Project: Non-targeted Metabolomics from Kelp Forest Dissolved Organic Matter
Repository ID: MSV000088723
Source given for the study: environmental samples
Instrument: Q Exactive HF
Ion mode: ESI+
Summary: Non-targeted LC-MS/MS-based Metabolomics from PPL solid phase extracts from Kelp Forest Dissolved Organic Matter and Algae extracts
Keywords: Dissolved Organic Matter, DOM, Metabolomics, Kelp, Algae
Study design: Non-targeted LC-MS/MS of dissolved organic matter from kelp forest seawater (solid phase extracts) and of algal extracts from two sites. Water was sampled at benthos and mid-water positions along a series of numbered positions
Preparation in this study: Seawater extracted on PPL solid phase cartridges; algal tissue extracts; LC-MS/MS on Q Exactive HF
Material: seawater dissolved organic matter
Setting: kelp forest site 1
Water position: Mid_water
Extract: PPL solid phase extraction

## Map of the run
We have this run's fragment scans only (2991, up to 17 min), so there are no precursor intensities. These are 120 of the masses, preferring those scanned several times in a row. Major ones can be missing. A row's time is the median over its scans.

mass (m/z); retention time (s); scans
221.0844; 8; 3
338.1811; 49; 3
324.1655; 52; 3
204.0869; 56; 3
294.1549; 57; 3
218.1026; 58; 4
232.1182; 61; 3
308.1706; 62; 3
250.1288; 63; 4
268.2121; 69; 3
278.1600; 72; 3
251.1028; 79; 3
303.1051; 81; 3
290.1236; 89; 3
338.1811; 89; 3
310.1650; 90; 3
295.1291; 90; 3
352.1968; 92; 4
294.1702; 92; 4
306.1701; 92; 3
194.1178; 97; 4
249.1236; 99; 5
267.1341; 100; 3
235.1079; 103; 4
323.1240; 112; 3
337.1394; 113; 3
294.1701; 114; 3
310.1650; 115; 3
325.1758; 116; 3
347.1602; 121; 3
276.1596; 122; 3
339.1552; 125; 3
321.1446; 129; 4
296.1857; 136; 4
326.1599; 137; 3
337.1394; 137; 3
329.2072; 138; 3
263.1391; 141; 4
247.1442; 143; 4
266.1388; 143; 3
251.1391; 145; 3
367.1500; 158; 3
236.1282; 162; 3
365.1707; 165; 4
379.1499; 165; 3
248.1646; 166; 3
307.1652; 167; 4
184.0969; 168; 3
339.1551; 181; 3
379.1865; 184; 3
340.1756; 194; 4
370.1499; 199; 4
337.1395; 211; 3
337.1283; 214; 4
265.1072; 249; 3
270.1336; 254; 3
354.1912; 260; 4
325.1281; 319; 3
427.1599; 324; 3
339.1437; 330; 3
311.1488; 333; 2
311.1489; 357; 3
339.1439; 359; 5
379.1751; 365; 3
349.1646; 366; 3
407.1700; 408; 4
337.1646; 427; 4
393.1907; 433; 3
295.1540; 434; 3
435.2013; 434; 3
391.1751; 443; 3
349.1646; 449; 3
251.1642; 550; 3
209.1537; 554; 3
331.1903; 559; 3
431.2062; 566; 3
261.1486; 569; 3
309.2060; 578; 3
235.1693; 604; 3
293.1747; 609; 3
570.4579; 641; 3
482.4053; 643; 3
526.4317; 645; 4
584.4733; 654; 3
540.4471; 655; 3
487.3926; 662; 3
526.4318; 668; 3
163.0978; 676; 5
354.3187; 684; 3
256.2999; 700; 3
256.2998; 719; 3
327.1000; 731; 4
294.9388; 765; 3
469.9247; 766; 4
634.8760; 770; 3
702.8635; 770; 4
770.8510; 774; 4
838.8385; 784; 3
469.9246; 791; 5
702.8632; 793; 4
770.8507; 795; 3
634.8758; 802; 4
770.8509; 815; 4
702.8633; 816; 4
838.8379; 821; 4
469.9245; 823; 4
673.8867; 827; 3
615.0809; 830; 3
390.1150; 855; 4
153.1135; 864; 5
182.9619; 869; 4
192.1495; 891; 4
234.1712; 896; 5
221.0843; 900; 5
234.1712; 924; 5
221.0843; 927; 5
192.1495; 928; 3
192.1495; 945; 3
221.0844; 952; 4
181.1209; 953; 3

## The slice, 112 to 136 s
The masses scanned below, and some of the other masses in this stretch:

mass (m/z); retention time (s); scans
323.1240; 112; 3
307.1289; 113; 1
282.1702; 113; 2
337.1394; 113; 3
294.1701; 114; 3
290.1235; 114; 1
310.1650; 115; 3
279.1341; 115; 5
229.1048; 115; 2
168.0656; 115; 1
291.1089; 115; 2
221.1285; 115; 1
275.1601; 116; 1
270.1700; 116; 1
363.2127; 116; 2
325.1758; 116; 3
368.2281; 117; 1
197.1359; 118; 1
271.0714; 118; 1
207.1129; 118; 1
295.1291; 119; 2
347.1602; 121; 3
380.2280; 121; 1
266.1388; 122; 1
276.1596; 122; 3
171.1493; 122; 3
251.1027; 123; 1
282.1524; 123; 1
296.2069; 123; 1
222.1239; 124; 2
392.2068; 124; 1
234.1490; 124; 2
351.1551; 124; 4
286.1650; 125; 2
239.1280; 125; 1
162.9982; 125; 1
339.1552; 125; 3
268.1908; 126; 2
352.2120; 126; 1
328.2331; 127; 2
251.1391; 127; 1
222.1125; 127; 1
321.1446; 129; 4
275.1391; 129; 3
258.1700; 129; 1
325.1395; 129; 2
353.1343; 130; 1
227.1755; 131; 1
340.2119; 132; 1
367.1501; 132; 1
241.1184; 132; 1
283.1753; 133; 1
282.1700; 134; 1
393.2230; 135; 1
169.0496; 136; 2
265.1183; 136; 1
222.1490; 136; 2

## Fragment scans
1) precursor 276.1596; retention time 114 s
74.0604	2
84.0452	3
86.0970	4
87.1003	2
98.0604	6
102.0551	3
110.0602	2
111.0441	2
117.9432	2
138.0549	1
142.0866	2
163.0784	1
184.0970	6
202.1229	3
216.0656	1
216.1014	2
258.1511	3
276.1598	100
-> Ion formula C16H22NO3+; adduct and structure open.
Annotated peaks:
74.0604: C3H8NO+
84.0452: C4H6NO+
86.0970: C5H12N+
98.0604: C5H8NO+
102.0551: C4H8NO2+
110.0602: C6H8NO+
111.0441: C6H7O2+
138.0549: C7H8NO2+
142.0866: C7H12NO2+
184.0970: C9H14NO3+ loss of C7H8
202.1229: C13H16NO+ loss of C3H6O2
276.1598: C16H22NO3+ precursor

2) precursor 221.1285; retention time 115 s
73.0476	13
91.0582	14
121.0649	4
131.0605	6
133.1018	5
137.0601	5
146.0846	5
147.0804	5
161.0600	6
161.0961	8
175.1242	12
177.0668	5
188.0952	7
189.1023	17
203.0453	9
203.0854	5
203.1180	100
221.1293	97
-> Likely formula C12H16N2O2 ([M+H]+, ion C12H17N2O2+).
Annotated peaks:
121.0649: C8H9O+
131.0605: C8H7N2+ loss of C4H10O2
133.1018: C10H13+ loss of C2H4N2O2
137.0601: C8H9O2+ loss of C4H8N2
147.0804: C10H11O+ loss of C2H6N2O
161.0600: C10H9O2+ loss of C2H8N2
161.0961: C11H13O+ loss of CH4N2O
175.1242: C11H15N2+ loss of CH2O2
177.0668: C9H9N2O2+ loss of C3H8
189.1023: C11H13N2O+ loss of CH4O
203.1180: C12H15N2O+ loss of H2O
221.1293: C12H17N2O2+ precursor

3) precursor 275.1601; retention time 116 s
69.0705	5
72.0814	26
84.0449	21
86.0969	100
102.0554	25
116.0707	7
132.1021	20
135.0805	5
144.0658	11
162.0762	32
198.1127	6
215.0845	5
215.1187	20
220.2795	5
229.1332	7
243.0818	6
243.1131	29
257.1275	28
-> Likely formula C12H22N2O5 ([M+H]+, ion C12H23N2O5+). Class: Carboxylic acids and derivatives.
Annotated peaks:
69.0705: C5H9+
72.0814: C4H10N+
84.0449: C4H6NO+
86.0969: C5H12N+
102.0554: C4H8NO2+
116.0707: C5H10NO2+
132.1021: C6H14NO2+
135.0805: C9H11O+
144.0658: C6H10NO3+
162.0762: C6H12NO4+
198.1127: C10H16NO3+ loss of C2H7NO2

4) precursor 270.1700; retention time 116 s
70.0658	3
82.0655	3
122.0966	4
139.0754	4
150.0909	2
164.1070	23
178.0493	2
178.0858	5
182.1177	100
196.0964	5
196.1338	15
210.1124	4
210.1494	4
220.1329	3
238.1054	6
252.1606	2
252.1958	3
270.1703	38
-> Ion formula C14H24NO4+; adduct and structure open.
Annotated peaks:
139.0754: C8H11O2+
164.1070: C10H14NO+
182.1177: C10H16NO2+ loss of C4H8O2
196.0964: C10H14NO3+ loss of C4H10O
196.1338: C11H18NO2+ loss of C3H6O2
210.1124: C11H16NO3+ loss of C3H8O
270.1703: C14H24NO4+ precursor

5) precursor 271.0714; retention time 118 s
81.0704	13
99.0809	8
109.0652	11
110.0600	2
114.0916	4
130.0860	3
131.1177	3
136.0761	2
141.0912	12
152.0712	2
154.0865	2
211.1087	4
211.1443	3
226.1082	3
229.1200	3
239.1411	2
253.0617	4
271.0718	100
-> Tentative composition C14H11N2O4+. This ion alone may not settle the call.

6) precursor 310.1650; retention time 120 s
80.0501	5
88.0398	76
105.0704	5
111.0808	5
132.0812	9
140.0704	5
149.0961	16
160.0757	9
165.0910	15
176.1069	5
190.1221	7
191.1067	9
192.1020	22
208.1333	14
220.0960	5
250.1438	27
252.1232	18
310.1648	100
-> Ion formula C16H24NO5+; adduct and structure open.
Annotated peaks:
80.0501: C5H6N+
88.0398: C3H6NO2+
105.0704: C8H9+
111.0808: C7H11O+
132.0812: C9H10N+
140.0704: C7H10NO2+
149.0961: C10H13O+
160.0757: C10H10NO+
165.0910: C10H13O2+
176.1069: C11H14NO+
191.1067: C12H15O2+
192.1020: C11H14NO2+
208.1333: C12H18NO2+
250.1438: C14H20NO3+ loss of C2H4O2
252.1232: C13H18NO4+ loss of C3H6O
310.1648: C16H24NO5+ precursor

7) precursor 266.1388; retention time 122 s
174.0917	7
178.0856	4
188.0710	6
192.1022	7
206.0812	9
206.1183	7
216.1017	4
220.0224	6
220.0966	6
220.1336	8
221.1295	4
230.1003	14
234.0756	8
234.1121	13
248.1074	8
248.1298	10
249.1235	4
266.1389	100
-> Ion formula C14H20NO4+; adduct and structure open.
Annotated peaks:
174.0917: C11H12NO+ loss of C3H8O3
188.0710: C11H10NO2+
192.1022: C11H14NO2+ loss of C3H6O2
206.0812: C11H12NO3+ loss of C3H8O
206.1183: C12H16NO2+ loss of C2H4O2
216.1017: C13H14NO2+
220.0966: C12H14NO3+ loss of C2H6O
220.1336: C13H18NO2+ loss of CH2O2
266.1389: C14H20NO4+ precursor

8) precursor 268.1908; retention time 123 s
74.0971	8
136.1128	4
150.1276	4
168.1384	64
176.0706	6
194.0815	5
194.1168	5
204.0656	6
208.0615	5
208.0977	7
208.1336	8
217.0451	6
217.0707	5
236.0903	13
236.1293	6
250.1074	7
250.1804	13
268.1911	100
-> Ion formula C15H26NO3+; adduct and structure open.
Annotated peaks:
74.0971: C4H12N+
136.1128: C9H14N+
150.1276: C10H16N+
168.1384: C10H18NO+
208.1336: C12H18NO2+ loss of C3H8O
250.1804: C15H24NO2+ loss of H2O
268.1911: C15H26NO3+ precursor

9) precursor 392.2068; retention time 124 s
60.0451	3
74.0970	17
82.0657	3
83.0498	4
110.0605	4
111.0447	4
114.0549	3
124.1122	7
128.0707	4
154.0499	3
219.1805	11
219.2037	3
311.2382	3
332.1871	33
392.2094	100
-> Tentative composition C21H30NO6+.
Annotated peaks:
60.0451: C2H6NO+
74.0970: C4H12N+
82.0657: C5H8N+
83.0498: C5H7O+
110.0605: C6H8NO+
111.0447: C6H7O2+
114.0549: C5H8NO2+
124.1122: C8H14N+
128.0707: C6H10NO2+
154.0499: C7H8NO3+
332.1871: C19H26NO4+ loss of C2H4O2
392.2094: C21H30NO6+ precursor

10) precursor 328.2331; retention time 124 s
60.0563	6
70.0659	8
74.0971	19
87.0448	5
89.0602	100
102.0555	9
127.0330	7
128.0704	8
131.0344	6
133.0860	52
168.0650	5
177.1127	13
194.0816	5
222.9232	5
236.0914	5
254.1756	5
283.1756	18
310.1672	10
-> Likely formula C14H30O7 ([M+NH4]+, ion C14H34NO7+). This scan alone may not settle the call.
Annotated peaks:
87.0448: C4H7O2+
89.0602: C4H9O2+
131.0344: C5H7O4+
133.0860: C6H13O3+
177.1127: C8H17O4+
283.1756: C12H27O7+ loss of C2H7N

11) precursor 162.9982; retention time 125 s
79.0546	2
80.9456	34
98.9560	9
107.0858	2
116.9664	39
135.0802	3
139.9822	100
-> Likely inorganic or metal-containing ion.

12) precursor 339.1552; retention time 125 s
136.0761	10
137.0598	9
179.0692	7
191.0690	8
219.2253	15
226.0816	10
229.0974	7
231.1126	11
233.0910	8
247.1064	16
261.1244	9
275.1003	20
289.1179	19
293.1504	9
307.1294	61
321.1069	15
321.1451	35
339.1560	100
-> Likely formula C16H22N2O6 ([M+H]+, ion C16H23N2O6+).
Annotated peaks:
136.0761: C8H10NO+
137.0598: C8H9O2+
229.0974: C13H13N2O2+
231.1126: C13H15N2O2+
261.1244: C14H17N2O3+ loss of C2H6O3
293.1504: C15H21N2O4+ loss of CH2O2
307.1294: C15H19N2O5+ loss of CH4O
321.1451: C16H21N2O5+ loss of H2O
339.1560: C16H23N2O6+ precursor

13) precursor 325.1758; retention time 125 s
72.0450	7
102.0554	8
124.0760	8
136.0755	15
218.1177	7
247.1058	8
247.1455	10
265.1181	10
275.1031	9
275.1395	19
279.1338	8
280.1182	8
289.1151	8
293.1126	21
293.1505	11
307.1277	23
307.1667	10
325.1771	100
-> Likely formula C16H24N2O5 ([M+H]+, ion C16H25N2O5+). This scan alone may not settle the call.
Annotated peaks:
72.0450: C3H6NO+
102.0554: C4H8NO2+
124.0760: C7H10NO+
136.0755: C8H10NO+
218.1177: C13H16NO2+
247.1455: C14H19N2O2+ loss of C2H6O3
265.1181: C13H17N2O4+ loss of C3H8O
275.1395: C15H19N2O3+
279.1338: C14H19N2O4+ loss of C2H6O
280.1182: C14H18NO5+ loss of C2H7N
293.1505: C15H21N2O4+ loss of CH4O
307.1667: C16H23N2O4+ loss of H2O
325.1771: C16H25N2O5+ precursor

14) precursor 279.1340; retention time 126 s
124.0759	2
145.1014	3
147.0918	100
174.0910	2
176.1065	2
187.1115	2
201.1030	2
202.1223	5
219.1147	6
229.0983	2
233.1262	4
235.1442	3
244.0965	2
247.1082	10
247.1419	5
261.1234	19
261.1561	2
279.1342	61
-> [M+H]+ of C14H18N2O4, probably alpha-ribazole, Cc1cc2ncn(C3OC(CO)C(O)C3O)c2cc1C. Class: Nucleoside and nucleotide analogues.
Chance of each structure for C14H18N2O4 [M+H]+:
79% alpha-ribazole, Cc1cc2ncn(C3OC(CO)C(O)C3O)c2cc1C
21% something else
Annotated peaks:
147.0918: C9H11N2+ (piece *n1cnc2cc(C)c(C)cc21)
202.1223: C13H16NO+ loss of CH3NO3
247.1082: C13H15N2O3+ loss of CH4O
261.1234: C14H17N2O3+ loss of H2O
279.1342: C14H19N2O4+ precursor

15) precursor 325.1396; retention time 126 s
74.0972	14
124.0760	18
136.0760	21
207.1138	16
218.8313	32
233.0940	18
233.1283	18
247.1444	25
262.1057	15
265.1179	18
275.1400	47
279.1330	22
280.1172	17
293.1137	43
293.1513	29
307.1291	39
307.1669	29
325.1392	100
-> Likely formula C15H20N2O6 ([M+H]+, ion C15H21N2O6+). This scan alone may not settle the call.
Annotated peaks:
74.0972: C4H12N+
124.0760: C7H10NO+
136.0760: C8H10NO+
207.1138: C11H15N2O2+
233.1283: C13H17N2O2+ loss of C2H4O4
247.1444: C14H19N2O2+ loss of CH2O4
293.1137: C14H17N2O5+ loss of CH4O
307.1291: C15H19N2O5+ loss of H2O
325.1392: C15H21N2O6+ precursor

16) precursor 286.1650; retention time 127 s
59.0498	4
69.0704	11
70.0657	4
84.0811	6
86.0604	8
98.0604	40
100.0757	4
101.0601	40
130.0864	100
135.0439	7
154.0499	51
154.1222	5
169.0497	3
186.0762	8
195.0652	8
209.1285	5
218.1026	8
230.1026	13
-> Ion formula C14H24NO5+; adduct and structure open.
Annotated peaks:
59.0498: C3H7O+
69.0704: C5H9+
84.0811: C5H10N+
86.0604: C4H8NO+
98.0604: C5H8NO+
100.0757: C5H10NO+
101.0601: C5H9O2+
130.0864: C6H12NO2+
135.0439: C8H7O2+
154.0499: C7H8NO3+
154.1222: C9H16NO+
186.0762: C8H12NO4+
218.1026: C9H16NO5+ loss of C5H8
230.1026: C10H16NO5+ loss of C4H8

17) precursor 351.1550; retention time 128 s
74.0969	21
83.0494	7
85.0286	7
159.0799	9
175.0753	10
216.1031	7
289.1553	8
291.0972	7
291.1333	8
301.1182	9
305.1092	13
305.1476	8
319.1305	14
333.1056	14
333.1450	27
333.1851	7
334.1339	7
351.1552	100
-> Likely formula C17H22N2O6 ([M+H]+, ion C17H23N2O6+).
Annotated peaks:
74.0969: C4H12N+
83.0494: C5H7O+
85.0286: C4H5O2+
159.0799: C11H11O+
175.0753: C11H11O2+
216.1031: C13H14NO2+
289.1553: C16H21N2O3+ loss of CH2O3
301.1182: C16H17N2O4+
319.1305: C16H19N2O5+ loss of CH4O
333.1450: C17H21N2O5+ loss of H2O
351.1552: C17H23N2O6+ precursor

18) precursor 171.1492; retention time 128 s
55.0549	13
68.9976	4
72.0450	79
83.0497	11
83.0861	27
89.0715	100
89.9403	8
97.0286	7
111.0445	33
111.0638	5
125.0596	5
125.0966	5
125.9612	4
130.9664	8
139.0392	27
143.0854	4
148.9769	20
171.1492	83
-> Likely formula C9H18N2O ([M+H]+, ion C9H19N2O+). This scan alone may not settle the call.
Chance of each structure for C9H18N2O [M+H]+:
12% 3-Cyclohexyl-1,1-dimethylurea, CN(C)C(=O)NC1CCCCC1
88% something else
Annotated peaks:
55.0549: C4H7+
72.0450: C3H6NO+ loss of C6H13N
83.0497: C5H7O+ loss of C4H12N2
83.0861: C6H11+ loss of C3H8N2O
89.0715: C3H9N2O+ loss of C6H10
125.0966: C8H13O+ loss of CH6N2
171.1492: C9H19N2O+ precursor

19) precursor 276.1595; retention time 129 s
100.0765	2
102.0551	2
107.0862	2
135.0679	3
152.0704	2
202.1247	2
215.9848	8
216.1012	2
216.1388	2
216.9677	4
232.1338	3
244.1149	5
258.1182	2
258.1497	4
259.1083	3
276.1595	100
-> Tentative composition C16H22NO3+.

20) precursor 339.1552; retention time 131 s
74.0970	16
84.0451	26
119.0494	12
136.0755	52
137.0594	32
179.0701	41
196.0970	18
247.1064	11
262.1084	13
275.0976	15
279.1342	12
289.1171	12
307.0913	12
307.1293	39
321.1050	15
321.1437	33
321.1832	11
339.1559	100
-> Tentatively COC(=O)C(N)CCC(=O)NC(Cc1ccc(O)cc1)C(=O)OC or a related isomer (C16H22N2O6, [M+H]+). Class: Carboxylic acids and derivatives.
Chance of each structure for C16H22N2O6 [M+H]+:
26% COC(=O)C(N)CCC(=O)NC(Cc1ccc(O)cc1)C(=O)OC
74% something else
Annotated peaks:
74.0970: C4H12N+
84.0451: C4H6NO+
119.0494: C8H7O+
136.0755: C8H10NO+
137.0594: C8H9O2+
179.0701: C10H11O3+
196.0970: C10H14NO3+
262.1084: C14H16NO4+ loss of C2H7NO2
279.1342: C14H19N2O4+ loss of C2H4O2
307.1293: C15H19N2O5+ loss of CH4O
339.1559: C16H23N2O6+ precursor

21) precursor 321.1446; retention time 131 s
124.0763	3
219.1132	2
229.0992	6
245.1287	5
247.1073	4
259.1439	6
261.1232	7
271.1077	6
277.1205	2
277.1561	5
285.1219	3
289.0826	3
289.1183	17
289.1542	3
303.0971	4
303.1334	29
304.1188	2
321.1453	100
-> Ion formula C16H21N2O5+; adduct and structure open.
Annotated peaks:
124.0763: C7H10NO+
219.1132: C12H15N2O2+
245.1287: C14H17N2O2+ loss of C2H4O3
259.1439: C15H19N2O2+ loss of CH2O3
261.1232: C14H17N2O3+ loss of C2H4O2
271.1077: C15H15N2O3+
277.1561: C15H21N2O3+ loss of CO2
289.1183: C15H17N2O4+ loss of CH4O
304.1188: C16H18NO5+ loss of NH3
321.1453: C16H21N2O5+ precursor

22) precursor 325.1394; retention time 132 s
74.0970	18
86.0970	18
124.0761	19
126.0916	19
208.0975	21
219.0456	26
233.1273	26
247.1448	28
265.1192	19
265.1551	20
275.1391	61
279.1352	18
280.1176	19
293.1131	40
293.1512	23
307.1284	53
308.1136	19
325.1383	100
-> Mass differences fit NH3 to 308.1136, CH4O to 293.1131, CH3NO to 280.1176, C2H4O2 to 265.1192. Small ions: 126.0916 C7H12NO+, 124.0761 C7H10NO+, 86.0970 C5H12N+, 74.0970 C4H12N+.

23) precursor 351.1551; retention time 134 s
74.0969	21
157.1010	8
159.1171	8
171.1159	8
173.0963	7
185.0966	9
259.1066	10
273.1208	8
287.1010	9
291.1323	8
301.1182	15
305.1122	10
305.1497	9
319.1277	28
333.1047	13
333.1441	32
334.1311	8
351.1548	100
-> Tentative composition C17H23N2O6+.
Annotated peaks:
74.0969: C4H12N+
157.1010: C12H13+
159.1171: C12H15+
173.0963: C12H13O+
185.0966: C13H13O+
259.1066: C11H17NO6+•
273.1208: C12H19NO6+•
301.1182: C16H17N2O4+
305.1497: C16H21N2O4+ loss of CH2O2
351.1548: C17H23N2O6+ precursor

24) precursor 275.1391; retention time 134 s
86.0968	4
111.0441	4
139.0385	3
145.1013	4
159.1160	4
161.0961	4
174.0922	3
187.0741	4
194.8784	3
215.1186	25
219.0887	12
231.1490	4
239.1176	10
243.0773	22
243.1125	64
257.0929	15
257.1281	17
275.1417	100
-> Mass differences fit H2O to 257.1281, CH4O to 243.1125, 2 H2O to 239.1176, C2H4O2 to 215.1186. Small ions: 161.0961 C11H13O+, 145.1013 C11H13+, 111.0441 C6H7O2+, 86.0968 C5H12N+.

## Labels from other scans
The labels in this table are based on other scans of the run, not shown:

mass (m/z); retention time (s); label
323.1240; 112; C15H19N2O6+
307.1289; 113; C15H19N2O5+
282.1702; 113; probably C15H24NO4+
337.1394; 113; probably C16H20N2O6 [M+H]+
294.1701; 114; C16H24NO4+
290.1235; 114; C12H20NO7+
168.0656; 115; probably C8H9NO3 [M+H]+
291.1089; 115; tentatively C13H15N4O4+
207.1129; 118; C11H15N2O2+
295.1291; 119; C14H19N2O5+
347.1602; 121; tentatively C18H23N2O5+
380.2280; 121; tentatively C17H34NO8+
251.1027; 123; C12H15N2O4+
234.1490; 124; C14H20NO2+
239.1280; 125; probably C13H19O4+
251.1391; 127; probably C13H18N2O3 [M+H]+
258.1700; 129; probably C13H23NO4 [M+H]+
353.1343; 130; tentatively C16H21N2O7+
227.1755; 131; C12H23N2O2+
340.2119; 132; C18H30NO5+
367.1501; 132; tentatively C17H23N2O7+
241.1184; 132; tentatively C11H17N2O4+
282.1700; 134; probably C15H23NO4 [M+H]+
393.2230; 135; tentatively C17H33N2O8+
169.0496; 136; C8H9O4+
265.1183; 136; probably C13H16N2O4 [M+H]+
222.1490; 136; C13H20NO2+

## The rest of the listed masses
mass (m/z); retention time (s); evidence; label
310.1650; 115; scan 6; C16H24NO5+
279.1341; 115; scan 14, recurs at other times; likely alpha-ribazole, C14H18N2O4 [M+H]+ (perhaps background, or a peak's tail)
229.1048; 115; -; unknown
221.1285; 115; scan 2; probably C12H16N2O2 [M+H]+
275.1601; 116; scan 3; probably C12H22N2O5 [M+H]+
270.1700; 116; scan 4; C14H24NO4+
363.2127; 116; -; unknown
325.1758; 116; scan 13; probably C16H24N2O5 [M+H]+
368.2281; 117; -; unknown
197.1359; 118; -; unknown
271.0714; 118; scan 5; tentatively C14H11N2O4+
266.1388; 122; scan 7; C14H20NO4+
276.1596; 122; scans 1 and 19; C16H22NO3+
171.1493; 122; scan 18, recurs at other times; probably C9H18N2O [M+H]+ (perhaps background, or a peak's tail)
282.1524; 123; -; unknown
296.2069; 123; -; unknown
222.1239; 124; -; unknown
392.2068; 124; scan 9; tentatively C21H30NO6+
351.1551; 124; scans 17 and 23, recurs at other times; probably C17H22N2O6 [M+H]+ (perhaps background, or a peak's tail)
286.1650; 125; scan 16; C14H24NO5+
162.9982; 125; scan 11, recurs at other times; probably an inorganic or metal-containing ion (perhaps background, or a peak's tail)
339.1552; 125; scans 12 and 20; tentatively COC(=O)C(N)CCC(=O)NC(Cc1ccc(O)cc1)C(=O)OC or an isomer, C16H22N2O6 [M+H]+
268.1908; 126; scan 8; C15H26NO3+
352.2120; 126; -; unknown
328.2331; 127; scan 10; probably C14H30O7 [M+NH4]+, in a PEG-type series, so probably a contaminant
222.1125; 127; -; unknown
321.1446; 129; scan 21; C16H21N2O5+
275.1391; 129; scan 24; unknown
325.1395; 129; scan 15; probably C15H20N2O6 [M+H]+
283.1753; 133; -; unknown